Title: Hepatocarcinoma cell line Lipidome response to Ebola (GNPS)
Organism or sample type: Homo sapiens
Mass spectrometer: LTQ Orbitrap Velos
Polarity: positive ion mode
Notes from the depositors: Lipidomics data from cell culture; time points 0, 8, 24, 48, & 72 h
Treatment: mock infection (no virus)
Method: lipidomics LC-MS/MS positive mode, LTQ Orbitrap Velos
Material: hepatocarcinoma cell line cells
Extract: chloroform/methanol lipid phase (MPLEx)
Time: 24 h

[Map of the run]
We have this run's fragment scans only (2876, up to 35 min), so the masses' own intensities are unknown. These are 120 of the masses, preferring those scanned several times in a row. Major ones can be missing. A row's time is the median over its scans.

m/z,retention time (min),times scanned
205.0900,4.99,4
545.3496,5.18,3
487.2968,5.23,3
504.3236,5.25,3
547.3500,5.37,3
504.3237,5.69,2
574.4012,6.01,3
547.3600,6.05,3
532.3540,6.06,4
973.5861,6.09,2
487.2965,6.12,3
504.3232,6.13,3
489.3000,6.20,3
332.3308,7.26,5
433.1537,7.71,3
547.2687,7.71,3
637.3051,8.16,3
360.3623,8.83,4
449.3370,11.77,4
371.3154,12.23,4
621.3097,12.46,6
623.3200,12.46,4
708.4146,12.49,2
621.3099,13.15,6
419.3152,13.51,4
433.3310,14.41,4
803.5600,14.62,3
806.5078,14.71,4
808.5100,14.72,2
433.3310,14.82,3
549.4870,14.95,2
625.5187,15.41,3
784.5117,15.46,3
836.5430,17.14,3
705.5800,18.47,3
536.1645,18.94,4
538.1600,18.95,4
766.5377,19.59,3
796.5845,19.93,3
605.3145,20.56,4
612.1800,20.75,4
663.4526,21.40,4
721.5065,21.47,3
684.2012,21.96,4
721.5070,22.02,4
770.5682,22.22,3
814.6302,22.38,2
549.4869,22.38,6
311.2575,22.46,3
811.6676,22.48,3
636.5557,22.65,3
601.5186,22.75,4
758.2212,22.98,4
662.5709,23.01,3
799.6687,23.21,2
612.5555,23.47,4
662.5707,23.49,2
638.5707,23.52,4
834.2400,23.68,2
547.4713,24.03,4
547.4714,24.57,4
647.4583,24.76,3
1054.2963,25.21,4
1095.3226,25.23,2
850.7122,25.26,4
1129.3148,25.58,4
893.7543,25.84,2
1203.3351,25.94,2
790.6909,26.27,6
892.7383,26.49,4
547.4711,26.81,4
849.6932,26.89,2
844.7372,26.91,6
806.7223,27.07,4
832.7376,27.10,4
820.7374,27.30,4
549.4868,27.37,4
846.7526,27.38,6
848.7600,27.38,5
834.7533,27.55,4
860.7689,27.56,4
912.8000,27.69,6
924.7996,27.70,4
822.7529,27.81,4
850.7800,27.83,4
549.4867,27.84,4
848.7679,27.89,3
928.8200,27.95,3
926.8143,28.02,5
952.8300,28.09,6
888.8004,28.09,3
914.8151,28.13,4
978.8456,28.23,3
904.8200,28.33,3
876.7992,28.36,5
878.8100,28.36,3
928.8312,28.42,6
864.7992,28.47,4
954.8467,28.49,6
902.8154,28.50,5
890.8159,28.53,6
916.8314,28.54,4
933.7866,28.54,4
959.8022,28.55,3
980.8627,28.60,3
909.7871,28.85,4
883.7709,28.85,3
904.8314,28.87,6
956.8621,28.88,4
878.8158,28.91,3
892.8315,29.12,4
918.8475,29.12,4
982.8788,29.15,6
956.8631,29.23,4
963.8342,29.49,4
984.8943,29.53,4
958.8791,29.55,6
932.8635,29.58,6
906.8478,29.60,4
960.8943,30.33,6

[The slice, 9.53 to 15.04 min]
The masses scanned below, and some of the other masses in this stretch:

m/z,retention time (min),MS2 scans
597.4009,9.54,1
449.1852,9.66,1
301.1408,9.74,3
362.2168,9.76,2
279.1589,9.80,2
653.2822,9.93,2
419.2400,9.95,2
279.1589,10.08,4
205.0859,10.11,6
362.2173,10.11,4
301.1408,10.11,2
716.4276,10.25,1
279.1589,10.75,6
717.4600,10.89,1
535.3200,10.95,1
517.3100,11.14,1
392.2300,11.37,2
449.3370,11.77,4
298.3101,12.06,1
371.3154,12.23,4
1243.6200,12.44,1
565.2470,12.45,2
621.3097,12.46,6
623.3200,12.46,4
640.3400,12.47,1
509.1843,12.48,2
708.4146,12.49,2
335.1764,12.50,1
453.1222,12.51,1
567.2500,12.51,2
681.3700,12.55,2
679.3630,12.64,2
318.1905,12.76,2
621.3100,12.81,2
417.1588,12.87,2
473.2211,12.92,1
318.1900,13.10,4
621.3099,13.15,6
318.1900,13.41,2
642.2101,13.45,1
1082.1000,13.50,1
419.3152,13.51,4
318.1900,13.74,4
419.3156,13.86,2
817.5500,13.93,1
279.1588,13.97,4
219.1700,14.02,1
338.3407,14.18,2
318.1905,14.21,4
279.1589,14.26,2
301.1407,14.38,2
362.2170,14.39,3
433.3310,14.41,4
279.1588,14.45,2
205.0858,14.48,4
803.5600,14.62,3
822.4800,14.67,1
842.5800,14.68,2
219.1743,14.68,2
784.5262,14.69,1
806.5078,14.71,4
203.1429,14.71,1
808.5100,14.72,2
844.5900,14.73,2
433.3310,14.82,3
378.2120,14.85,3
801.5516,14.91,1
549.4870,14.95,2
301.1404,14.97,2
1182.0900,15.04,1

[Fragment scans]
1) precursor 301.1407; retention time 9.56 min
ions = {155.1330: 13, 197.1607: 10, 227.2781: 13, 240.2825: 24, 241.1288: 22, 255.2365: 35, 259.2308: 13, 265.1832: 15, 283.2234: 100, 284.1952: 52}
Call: Tentative composition C16H22NaO4+. This scan alone may not settle the call. Much of the strong signal is not assigned to this ion.

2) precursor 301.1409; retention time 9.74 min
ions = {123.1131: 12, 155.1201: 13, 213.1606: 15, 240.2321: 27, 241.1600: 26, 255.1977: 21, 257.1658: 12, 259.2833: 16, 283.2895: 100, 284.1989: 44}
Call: Ion formula C16H22NaO4+; adduct and structure open. This ion alone may not settle the call. Much of the strong signal is not assigned to this ion.

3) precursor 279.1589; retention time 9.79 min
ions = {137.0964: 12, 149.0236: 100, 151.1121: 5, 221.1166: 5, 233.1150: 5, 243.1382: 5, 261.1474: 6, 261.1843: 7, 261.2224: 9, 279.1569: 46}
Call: Ion C16H23O4+, likely [M+H]+ of C16H22O4; structure open. (p = 0.87).
Peak formulas, by exact mass:
  m/z 137.0964 C9H13O+
  m/z 149.0236 C8H5O3+
  m/z 151.1121 C10H15O+
  m/z 221.1166 C13H17O3+
  m/z 243.1382 C16H19O2+
  m/z 279.1569 C16H23O4+ (precursor)
Chance of each structure for C16H22O4 [M+H]+:
  Dibutyl phthalate, CCCCOC(=O)c1ccccc1C(=O)OCCCC, p=0.09
  Octyl hydrogen phthalate, CCCCCCCCOC(=O)c1ccccc1C(=O)O, p=0.04
  Diisobutyl phthalate, CC(C)COC(=O)c1ccccc1C(=O)OCC(C)C, p=0.03
  none of these, p=0.84

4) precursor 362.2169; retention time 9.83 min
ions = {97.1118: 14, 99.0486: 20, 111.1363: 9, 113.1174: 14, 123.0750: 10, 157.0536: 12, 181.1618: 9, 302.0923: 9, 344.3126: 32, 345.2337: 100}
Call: Ion formula C17H32NO7+; adduct and structure open. This scan alone may not settle the call. Much of the strong signal is not assigned to this ion.

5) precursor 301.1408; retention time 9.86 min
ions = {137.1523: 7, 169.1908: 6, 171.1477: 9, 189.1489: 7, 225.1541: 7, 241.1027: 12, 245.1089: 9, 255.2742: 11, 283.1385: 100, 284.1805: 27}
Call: Ion formula C16H22NaO4+; adduct and structure open. This ion alone may not settle the call. Much of the strong signal is not assigned to this ion.

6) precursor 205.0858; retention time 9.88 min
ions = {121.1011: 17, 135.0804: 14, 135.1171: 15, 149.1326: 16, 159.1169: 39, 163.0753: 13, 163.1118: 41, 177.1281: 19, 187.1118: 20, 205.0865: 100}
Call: Tentative composition C12H13O3+. This scan alone may not settle the call.

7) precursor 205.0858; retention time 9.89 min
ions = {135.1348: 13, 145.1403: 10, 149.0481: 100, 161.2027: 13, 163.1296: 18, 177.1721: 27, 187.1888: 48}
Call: Tentative composition C12H13O3+. This scan alone may not settle the call. Much of the strong signal is not assigned to this ion.

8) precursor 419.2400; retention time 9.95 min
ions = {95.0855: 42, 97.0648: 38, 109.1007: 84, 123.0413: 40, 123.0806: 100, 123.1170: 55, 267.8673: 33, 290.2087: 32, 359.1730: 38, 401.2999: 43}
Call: Tentative composition C24H35O6+. The call may need more than this one scan. (p = 0.55).
Peak formulas, by exact mass:
  m/z 95.0855 C7H11+
  m/z 97.0648 C6H9O+
  m/z 109.1007 C8H13+
  m/z 123.0806 C8H11O+
  m/z 123.1170 C9H15+

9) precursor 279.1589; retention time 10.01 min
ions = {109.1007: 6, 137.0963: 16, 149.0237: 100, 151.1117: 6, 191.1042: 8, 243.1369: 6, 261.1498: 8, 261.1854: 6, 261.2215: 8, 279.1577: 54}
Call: Ion C16H23O4+, likely [M+H]+ of C16H22O4; structure open. This scan alone may not settle the call. (p = 0.83).
Peak formulas, by exact mass:
  m/z 109.1007 C8H13+
  m/z 137.0963 C9H13O+
  m/z 149.0237 C8H5O3+
  m/z 151.1117 C10H15O+
  m/z 261.1498 C16H21O3+
  m/z 279.1577 C16H23O4+ (precursor)
Chance of each structure for C16H22O4 [M+H]+:
  Dibutyl phthalate, CCCCOC(=O)c1ccccc1C(=O)OCCCC, p=0.12
  Octyl hydrogen phthalate, CCCCCCCCOC(=O)c1ccccc1C(=O)O, p=0.04
  Diisobutyl phthalate, CC(C)COC(=O)c1ccccc1C(=O)OCC(C)C, p=0.03
  none of these, p=0.81

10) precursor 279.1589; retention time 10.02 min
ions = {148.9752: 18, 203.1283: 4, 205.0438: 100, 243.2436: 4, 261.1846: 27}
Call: Ion formula C16H23O4+; adduct and structure open. This scan alone may not settle the call. Much of the strong signal is not assigned to this ion.

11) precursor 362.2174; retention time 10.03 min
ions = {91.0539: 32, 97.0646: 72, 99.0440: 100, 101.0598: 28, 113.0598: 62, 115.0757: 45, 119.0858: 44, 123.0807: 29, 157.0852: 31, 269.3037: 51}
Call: Tentative composition C17H32NO7+. (p = 0.59).
Peak formulas, by exact mass:
  m/z 91.0539 C7H7+
  m/z 97.0646 C6H9O+
  m/z 99.0440 C5H7O2+
  m/z 101.0598 C5H9O2+
  m/z 113.0598 C6H9O2+
  m/z 115.0757 C6H11O2+
  m/z 119.0858 C9H11+
  m/z 123.0807 C8H11O+
  m/z 157.0852 C8H13O3+

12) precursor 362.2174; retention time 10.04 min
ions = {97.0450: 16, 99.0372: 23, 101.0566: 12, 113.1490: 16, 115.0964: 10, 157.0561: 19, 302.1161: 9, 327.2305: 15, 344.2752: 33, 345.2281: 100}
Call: Ion formula C17H32NO7+; adduct and structure open. This scan alone may not settle the call. Much of the strong signal is not assigned to this ion.

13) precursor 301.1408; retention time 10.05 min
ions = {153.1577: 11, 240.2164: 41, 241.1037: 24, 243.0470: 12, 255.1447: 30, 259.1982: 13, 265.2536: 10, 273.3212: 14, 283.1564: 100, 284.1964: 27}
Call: Tentative composition C16H22NaO4+. This scan alone may not settle the call. Much of the strong signal is not assigned to this ion.

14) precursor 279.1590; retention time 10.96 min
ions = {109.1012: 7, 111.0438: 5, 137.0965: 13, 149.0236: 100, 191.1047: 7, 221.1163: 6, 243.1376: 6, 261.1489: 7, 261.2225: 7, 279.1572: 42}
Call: Ion C16H23O4+, likely [M+H]+ of C16H22O4; structure open. (p = 0.97). Class: Benzene and substituted derivatives.
Peak formulas, by exact mass:
  m/z 109.1012 C8H13+
  m/z 111.0438 C6H7O2+
  m/z 137.0965 C9H13O+
  m/z 149.0236 C8H5O3+
  m/z 243.1376 C16H19O2+
  m/z 261.1489 C16H21O3+
  m/z 279.1572 C16H23O4+ (precursor)

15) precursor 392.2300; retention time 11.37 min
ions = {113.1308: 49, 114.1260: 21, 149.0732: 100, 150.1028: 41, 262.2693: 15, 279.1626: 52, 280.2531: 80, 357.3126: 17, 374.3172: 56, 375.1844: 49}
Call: Small ions: 150.1028 C8H12N3+. No formula scored well. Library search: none.

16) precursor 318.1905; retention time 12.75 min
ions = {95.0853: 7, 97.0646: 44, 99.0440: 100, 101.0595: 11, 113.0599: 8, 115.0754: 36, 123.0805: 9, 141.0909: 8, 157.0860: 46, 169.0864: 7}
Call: Ion C15H28NO6+, likely [M+NH4]+ of C15H24O6; structure open. (p = 0.93).
Peak formulas, by exact mass:
  m/z 95.0853 C7H11+
  m/z 97.0646 C6H9O+
  m/z 99.0440 C5H7O2+
  m/z 101.0595 C5H9O2+
  m/z 113.0599 C6H9O2+
  m/z 115.0754 C6H11O2+
  m/z 123.0805 C8H11O+
  m/z 141.0909 C8H13O2+
  m/z 157.0860 C8H13O3+
  m/z 169.0864 C9H13O3+

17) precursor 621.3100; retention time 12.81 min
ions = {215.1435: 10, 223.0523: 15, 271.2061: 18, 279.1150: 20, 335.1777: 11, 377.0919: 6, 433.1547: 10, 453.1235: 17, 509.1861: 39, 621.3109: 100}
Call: Ion C33H51O7P2+, likely [M+H]+ of C33H50O7P2; structure open. (p = 0.96).
Peak formulas, by exact mass:
  m/z 215.1435 C15H19O+
  m/z 223.0523 C11H12O3P+
  m/z 271.2061 C19H27O+
  m/z 279.1150 C15H20O3P+
  m/z 335.1777 C19H28O3P+
  m/z 377.0919 C15H23O7P2+
  m/z 433.1547 C19H31O7P2+
  m/z 453.1235 C21H27O7P2+
  m/z 509.1861 C25H35O7P2+
  m/z 621.3109 C33H51O7P2+ (precursor)

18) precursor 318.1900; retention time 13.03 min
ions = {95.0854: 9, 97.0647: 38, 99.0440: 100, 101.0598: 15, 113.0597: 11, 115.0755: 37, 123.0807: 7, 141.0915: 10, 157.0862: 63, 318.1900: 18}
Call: Ion formula C15H28NO6+; adduct and structure open. (p = 0.99).
Peak formulas, by exact mass:
  m/z 95.0854 C7H11+
  m/z 97.0647 C6H9O+
  m/z 99.0440 C5H7O2+
  m/z 101.0598 C5H9O2+
  m/z 113.0597 C6H9O2+
  m/z 115.0755 C6H11O2+
  m/z 123.0807 C8H11O+
  m/z 141.0915 C8H13O2+
  m/z 157.0862 C8H13O3+
  m/z 318.1900 C15H28NO6+ (precursor)

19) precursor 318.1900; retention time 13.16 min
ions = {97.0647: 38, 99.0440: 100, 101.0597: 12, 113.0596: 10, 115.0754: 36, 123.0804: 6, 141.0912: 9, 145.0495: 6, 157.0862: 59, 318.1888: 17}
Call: Ion C15H28NO6+, likely [M+NH4]+ of C15H24O6; structure open. (p = 0.93).
Peak formulas, by exact mass:
  m/z 97.0647 C6H9O+
  m/z 99.0440 C5H7O2+
  m/z 101.0597 C5H9O2+
  m/z 113.0596 C6H9O2+
  m/z 115.0754 C6H11O2+
  m/z 123.0804 C8H11O+
  m/z 141.0912 C8H13O2+
  m/z 145.0495 C6H9O4+
  m/z 157.0862 C8H13O3+
  m/z 318.1888 C15H28NO6+ (precursor)

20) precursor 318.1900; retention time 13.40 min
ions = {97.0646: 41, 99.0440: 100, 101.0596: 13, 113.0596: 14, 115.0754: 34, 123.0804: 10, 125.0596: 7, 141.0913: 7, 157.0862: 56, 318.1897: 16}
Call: Ion C15H28NO6+, likely [M+NH4]+ of C15H24O6; structure open. (p = 0.93).
Peak formulas, by exact mass:
  m/z 97.0646 C6H9O+
  m/z 99.0440 C5H7O2+
  m/z 101.0596 C5H9O2+
  m/z 113.0596 C6H9O2+
  m/z 115.0754 C6H11O2+
  m/z 123.0804 C8H11O+
  m/z 125.0596 C7H9O2+
  m/z 141.0913 C8H13O2+
  m/z 157.0862 C8H13O3+
  m/z 318.1897 C15H28NO6+ (precursor)

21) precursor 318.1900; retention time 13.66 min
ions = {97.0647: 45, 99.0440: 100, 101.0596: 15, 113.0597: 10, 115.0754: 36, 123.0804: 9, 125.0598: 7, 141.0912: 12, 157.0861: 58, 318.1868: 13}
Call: Ion formula C15H28NO6+; adduct and structure open. (p = 0.99).
Peak formulas, by exact mass:
  m/z 97.0647 C6H9O+
  m/z 99.0440 C5H7O2+
  m/z 101.0596 C5H9O2+
  m/z 113.0597 C6H9O2+
  m/z 115.0754 C6H11O2+
  m/z 123.0804 C8H11O+
  m/z 125.0598 C7H9O2+
  m/z 141.0912 C8H13O2+
  m/z 157.0861 C8H13O3+

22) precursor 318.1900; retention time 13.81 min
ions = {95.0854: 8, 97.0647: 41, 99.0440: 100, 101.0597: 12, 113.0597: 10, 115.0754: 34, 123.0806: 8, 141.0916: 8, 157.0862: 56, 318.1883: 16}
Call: Ion formula C15H28NO6+; adduct and structure open. (p = 0.99).
Peak formulas, by exact mass:
  m/z 95.0854 C7H11+
  m/z 97.0647 C6H9O+
  m/z 99.0440 C5H7O2+
  m/z 101.0597 C5H9O2+
  m/z 113.0597 C6H9O2+
  m/z 115.0754 C6H11O2+
  m/z 123.0806 C8H11O+
  m/z 141.0916 C8H13O2+
  m/z 157.0862 C8H13O3+
  m/z 318.1883 C15H28NO6+ (precursor)

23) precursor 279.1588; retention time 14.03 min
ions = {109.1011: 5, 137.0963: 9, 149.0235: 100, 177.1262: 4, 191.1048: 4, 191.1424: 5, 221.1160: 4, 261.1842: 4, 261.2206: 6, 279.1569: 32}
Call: Ion C16H23O4+, likely [M+H]+ of C16H22O4; structure open. (p = 0.96). Class: Benzene and substituted derivatives.
Peak formulas, by exact mass:
  m/z 109.1011 C8H13+
  m/z 137.0963 C9H13O+
  m/z 149.0235 C8H5O3+
  m/z 191.1424 C13H19O+
  m/z 279.1569 C16H23O4+ (precursor)

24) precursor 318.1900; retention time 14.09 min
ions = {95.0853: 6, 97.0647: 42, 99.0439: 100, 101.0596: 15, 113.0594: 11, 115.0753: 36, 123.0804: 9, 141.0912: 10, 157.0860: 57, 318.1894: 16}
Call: Ion formula C15H28NO6+; adduct and structure open. (p = 0.99).
Peak formulas, by exact mass:
  m/z 95.0853 C7H11+
  m/z 97.0647 C6H9O+
  m/z 99.0439 C5H7O2+
  m/z 101.0596 C5H9O2+
  m/z 113.0594 C6H9O2+
  m/z 115.0753 C6H11O2+
  m/z 123.0804 C8H11O+
  m/z 141.0912 C8H13O2+
  m/z 157.0860 C8H13O3+
  m/z 318.1894 C15H28NO6+ (precursor)

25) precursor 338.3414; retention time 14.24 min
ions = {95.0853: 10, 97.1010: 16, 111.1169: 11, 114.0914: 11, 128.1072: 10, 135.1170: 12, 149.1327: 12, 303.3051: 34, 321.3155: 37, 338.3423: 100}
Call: C22H43NO, seen as [M+H]+: FA 22:1 amide. The chain is known only by its carbons and double bonds.
Peak formulas, by exact mass:
  m/z 97.1010 C7H13+
  m/z 111.1169 C8H15+
  m/z 114.0914 C6H12NO+
  m/z 128.1072 C7H14NO+
  m/z 135.1170 C10H15+
  m/z 149.1327 C11H17+
  m/z 303.3051 C22H39+
  m/z 321.3155 C22H41O+
  m/z 338.3423 C22H44NO+ (precursor)

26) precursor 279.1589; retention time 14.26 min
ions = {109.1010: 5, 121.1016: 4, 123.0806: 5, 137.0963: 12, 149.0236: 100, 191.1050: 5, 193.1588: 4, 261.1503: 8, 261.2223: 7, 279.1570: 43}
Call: Ion C16H23O4+, likely [M+H]+ of C16H22O4; structure open. (p = 0.97). Class: Benzene and substituted derivatives.
Peak formulas, by exact mass:
  m/z 109.1010 C8H13+
  m/z 121.1016 C9H13+
  m/z 123.0806 C8H11O+
  m/z 137.0963 C9H13O+
  m/z 149.0236 C8H5O3+
  m/z 193.1588 C13H21O+
  m/z 279.1570 C16H23O4+ (precursor)

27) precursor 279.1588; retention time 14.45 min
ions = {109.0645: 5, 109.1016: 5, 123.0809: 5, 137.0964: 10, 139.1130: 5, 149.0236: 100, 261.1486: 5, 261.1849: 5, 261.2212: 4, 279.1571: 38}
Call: Ion C16H23O4+, likely [M+H]+ of C16H22O4; structure open. (p = 0.97). Class: Benzene and substituted derivatives.
Peak formulas, by exact mass:
  m/z 109.0645 C7H9O+
  m/z 109.1016 C8H13+
  m/z 123.0809 C8H11O+
  m/z 137.0964 C9H13O+
  m/z 149.0236 C8H5O3+
  m/z 261.1486 C16H21O3+
  m/z 279.1571 C16H23O4+ (precursor)

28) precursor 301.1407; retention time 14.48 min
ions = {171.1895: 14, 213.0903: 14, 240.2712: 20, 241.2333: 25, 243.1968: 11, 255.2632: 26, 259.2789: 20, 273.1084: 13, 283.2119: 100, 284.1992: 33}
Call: Tentative composition C16H22NaO4+. Much of the strong signal is not assigned to this ion.

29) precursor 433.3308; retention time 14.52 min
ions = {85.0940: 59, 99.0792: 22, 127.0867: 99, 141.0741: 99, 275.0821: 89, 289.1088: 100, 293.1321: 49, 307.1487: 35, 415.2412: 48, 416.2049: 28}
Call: Tentative composition C27H45O4+. This scan alone may not settle the call. Much of the strong signal is not assigned to this ion.

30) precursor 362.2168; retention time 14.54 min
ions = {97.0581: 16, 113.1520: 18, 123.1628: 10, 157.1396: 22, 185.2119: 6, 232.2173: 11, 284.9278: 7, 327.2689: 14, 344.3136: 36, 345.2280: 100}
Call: Ion formula C17H32NO7+; adduct and structure open. This scan alone may not settle the call. Much of the strong signal is not assigned to this ion.

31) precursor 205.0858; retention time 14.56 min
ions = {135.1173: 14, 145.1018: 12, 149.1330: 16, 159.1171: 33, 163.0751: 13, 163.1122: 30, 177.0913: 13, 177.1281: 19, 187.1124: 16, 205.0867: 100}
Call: Tentative composition C12H13O3+. This scan alone may not settle the call.

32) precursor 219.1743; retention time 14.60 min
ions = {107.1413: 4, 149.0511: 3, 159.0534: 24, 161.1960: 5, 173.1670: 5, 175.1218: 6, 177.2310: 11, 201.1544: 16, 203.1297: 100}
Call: Tentative composition C15H23O+. This scan alone may not settle the call. Much of the strong signal is not assigned to this ion.

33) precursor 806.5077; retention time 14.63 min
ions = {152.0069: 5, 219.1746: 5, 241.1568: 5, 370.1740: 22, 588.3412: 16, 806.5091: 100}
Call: [M+Na]+ of C48H69N3O6; a weak lead is CC(C)Cc1cc(Cn2c(=O)n(Cc3cc(CC(C)C)c(O)c(C(C)(C)C)c3)c(=O)n(Cc3cc(CC(C)C)c(O)c(C(C)(C)C)c3)c2=O)cc(C(C)(C)C)c1O or something close to it. (p = 0.51).
Peak formulas, by exact mass:
  m/z 152.0069 C3H3N3NaO3+
  m/z 219.1746 C15H23O+
  m/z 241.1568 C15H22NaO+
  m/z 370.1740 C18H25N3NaO4+
  m/z 806.5091 C48H69N3NaO6+ (precursor)

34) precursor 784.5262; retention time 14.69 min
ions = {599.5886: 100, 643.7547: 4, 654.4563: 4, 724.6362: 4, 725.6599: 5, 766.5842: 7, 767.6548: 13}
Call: Comes out with scan 33, and together they fit one molecule, C48H69N3O6, as [M+Na]+ there and [M+H]+ here. That would make the ion C48H70N3O6+.

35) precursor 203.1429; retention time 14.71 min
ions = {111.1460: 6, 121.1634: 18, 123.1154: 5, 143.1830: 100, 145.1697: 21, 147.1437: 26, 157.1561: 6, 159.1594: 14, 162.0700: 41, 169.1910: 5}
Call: Tentative composition C14H19O+. This scan alone may not settle the call. Much of the strong signal is not assigned to this ion.

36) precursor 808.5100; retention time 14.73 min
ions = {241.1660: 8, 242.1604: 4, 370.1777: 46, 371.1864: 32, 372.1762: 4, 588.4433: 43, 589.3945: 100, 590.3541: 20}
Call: Ion formula C44H75NO10P+; adduct and structure open. This scan alone may not settle the call.

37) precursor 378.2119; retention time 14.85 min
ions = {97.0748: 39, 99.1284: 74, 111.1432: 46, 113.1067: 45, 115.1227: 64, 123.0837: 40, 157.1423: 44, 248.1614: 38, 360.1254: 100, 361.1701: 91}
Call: Small ions: 115.1227 C6H15N2+, 113.1067 C6H13N2+. No formula scored well. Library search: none.

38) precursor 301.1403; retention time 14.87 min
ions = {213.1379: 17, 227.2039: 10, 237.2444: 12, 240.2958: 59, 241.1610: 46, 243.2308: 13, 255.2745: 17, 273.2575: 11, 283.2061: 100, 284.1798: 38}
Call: Ion formula C16H22NaO4+; adduct and structure open. This ion alone may not settle the call. Much of the strong signal is not assigned to this ion.

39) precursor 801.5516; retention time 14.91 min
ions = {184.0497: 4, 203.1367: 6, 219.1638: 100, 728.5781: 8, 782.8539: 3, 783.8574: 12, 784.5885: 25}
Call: Tentative composition C48H73N4O6+. This ion alone may not settle the call.

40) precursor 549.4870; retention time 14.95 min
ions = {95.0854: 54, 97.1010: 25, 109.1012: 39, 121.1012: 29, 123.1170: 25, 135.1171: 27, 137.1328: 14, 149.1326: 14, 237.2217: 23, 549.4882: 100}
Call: Ion formula C35H65O4+; adduct and structure open. (p = 0.99). Class: Glycerolipids.
Peak formulas, by exact mass:
  m/z 95.0854 C7H11+
  m/z 97.1010 C7H13+
  m/z 109.1012 C8H13+
  m/z 121.1012 C9H13+
  m/z 123.1170 C9H15+
  m/z 135.1171 C10H15+
  m/z 137.1328 C10H17+
  m/z 149.1326 C11H17+
  m/z 237.2217 C16H29O+
  m/z 549.4882 C35H65O4+ (precursor)

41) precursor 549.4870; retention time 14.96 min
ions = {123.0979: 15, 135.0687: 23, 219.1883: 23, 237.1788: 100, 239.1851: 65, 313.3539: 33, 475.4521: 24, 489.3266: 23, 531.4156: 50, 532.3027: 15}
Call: Ion formula C35H65O4+; adduct and structure open. This scan alone may not settle the call.

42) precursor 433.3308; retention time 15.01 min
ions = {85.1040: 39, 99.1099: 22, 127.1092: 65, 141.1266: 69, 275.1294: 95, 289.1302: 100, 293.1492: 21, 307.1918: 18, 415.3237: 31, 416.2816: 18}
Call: Tentative composition C27H45O4+. Much of the strong signal is not assigned to this ion.

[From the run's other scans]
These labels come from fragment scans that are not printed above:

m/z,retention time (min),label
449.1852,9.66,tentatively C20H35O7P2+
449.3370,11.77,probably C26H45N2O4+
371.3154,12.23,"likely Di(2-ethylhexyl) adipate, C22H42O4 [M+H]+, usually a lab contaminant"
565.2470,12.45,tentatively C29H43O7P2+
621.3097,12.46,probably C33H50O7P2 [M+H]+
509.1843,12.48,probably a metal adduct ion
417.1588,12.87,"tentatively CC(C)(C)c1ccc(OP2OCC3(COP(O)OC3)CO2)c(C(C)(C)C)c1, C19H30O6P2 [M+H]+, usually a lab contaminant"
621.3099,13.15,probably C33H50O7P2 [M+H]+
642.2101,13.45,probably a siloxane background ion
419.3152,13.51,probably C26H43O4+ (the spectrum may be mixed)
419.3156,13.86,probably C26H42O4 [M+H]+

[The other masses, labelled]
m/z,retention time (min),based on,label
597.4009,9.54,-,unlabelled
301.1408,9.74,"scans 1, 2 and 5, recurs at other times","tentatively C16H22NaO4+ (the spectrum may be mixed) (perhaps background, or a peak's tail)"
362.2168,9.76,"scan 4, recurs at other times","probably C17H32NO7+ (the spectrum may be mixed) (perhaps background, or a peak's tail)"
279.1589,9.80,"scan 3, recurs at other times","probably C16H22O4 [M+H]+ (perhaps background, or a peak's tail)"
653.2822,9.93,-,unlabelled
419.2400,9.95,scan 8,tentatively C24H35O6+
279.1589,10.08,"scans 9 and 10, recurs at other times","probably C16H22O4 [M+H]+ (perhaps background, or a peak's tail)"
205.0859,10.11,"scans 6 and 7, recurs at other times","tentatively C12H13O3+ (perhaps background, or a peak's tail)"
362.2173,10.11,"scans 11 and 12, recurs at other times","tentatively C17H32NO7+ (perhaps background, or a peak's tail)"
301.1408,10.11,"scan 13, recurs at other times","tentatively C16H22NaO4+ (the spectrum may be mixed) (perhaps background, or a peak's tail)"
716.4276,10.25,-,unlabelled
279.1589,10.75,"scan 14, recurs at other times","probably C16H22O4 [M+H]+ (perhaps background, or a peak's tail)"
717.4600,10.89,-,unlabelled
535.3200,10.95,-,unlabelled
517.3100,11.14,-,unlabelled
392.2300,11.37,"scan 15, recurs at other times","unlabelled (perhaps background, or a peak's tail)"
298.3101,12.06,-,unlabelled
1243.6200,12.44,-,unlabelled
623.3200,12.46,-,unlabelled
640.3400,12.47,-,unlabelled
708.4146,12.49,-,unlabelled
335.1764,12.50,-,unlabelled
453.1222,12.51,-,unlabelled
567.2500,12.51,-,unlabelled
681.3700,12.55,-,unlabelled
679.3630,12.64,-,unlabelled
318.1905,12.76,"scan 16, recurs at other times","probably C15H24O6 [M+NH4]+ (perhaps background, or a peak's tail)"
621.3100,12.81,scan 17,probably C33H50O7P2 [M+H]+
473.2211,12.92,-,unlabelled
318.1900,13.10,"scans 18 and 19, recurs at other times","probably C15H24O6 [M+NH4]+ (perhaps background, or a peak's tail)"
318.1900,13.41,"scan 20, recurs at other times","probably C15H24O6 [M+NH4]+ (perhaps background, or a peak's tail)"
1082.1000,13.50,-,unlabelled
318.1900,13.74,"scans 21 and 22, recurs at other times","C15H28NO6+ (perhaps background, or a peak's tail)"
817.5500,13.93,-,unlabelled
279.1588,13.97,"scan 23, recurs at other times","probably C16H22O4 [M+H]+ (perhaps background, or a peak's tail)"
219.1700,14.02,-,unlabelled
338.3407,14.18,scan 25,"putatively FA 22:1 amide, C22H43NO [M+H]+, usually a lab contaminant"
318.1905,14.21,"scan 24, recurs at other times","C15H28NO6+ (perhaps background, or a peak's tail)"
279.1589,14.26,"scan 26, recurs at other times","probably C16H22O4 [M+H]+ (perhaps background, or a peak's tail)"
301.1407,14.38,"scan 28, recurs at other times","tentatively C16H22NaO4+ (the spectrum may be mixed) (perhaps background, or a peak's tail)"
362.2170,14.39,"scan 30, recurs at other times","probably C17H32NO7+ (the spectrum may be mixed) (perhaps background, or a peak's tail)"
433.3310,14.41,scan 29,tentatively C27H45O4+ (the spectrum may be mixed)
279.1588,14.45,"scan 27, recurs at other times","probably C16H22O4 [M+H]+ (perhaps background, or a peak's tail)"
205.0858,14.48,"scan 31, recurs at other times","tentatively C12H13O3+ (perhaps background, or a peak's tail)"
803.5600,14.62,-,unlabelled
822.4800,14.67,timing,"probably [M+K]+ of the molecule that gives 806.5078 (C48H69N3O6), usually a lab contaminant"
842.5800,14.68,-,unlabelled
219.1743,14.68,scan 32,tentatively C15H23O+ (the spectrum may be mixed)
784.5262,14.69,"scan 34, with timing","probably [M+H]+ of the molecule that gives 806.5078 (C48H69N3O6), usually a lab contaminant"
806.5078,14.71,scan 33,"tentatively CC(C)Cc1cc(Cn2c(=O)n(Cc3cc(CC(C)C)c(O)c(C(C)(C)C)c3)c(=O)n(Cc3cc(CC(C)C)c(O)c(C(C)(C)C)c3)c2=O)cc(C(C)(C)C)c1O or an isomer, C48H69N3O6 [M+Na]+, usually a lab contaminant"
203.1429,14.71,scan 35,tentatively C14H19O+ (the spectrum may be mixed)
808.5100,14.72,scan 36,probably C44H75NO10P+
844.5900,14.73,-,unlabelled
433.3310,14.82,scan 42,tentatively C27H45O4+ (the spectrum may be mixed)
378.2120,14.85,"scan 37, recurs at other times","unlabelled (perhaps background, or a peak's tail)"
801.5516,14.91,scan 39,tentatively C48H73N4O6+
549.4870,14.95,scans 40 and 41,C35H65O4+
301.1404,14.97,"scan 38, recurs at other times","probably C16H22NaO4+ (the spectrum may be mixed) (perhaps background, or a peak's tail)"
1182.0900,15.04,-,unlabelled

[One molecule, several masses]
- At 14.71 min, 3 masses probably come from one molecule, tentatively CC(C)Cc1cc(Cn2c(=O)n(Cc3cc(CC(C)C)c(O)c(C(C)(C)C)c3)c(=O)n(Cc3cc(CC(C)C)c(O)c(C(C)(C)C)c3)c2=O)cc(C(C)(C)C)c1O or an isomer (C48H69N3O6), usually a lab contaminant: 806.5078 [M+Na]+, 784.5262 [M+H]+ and 822.4800 [M+K]+.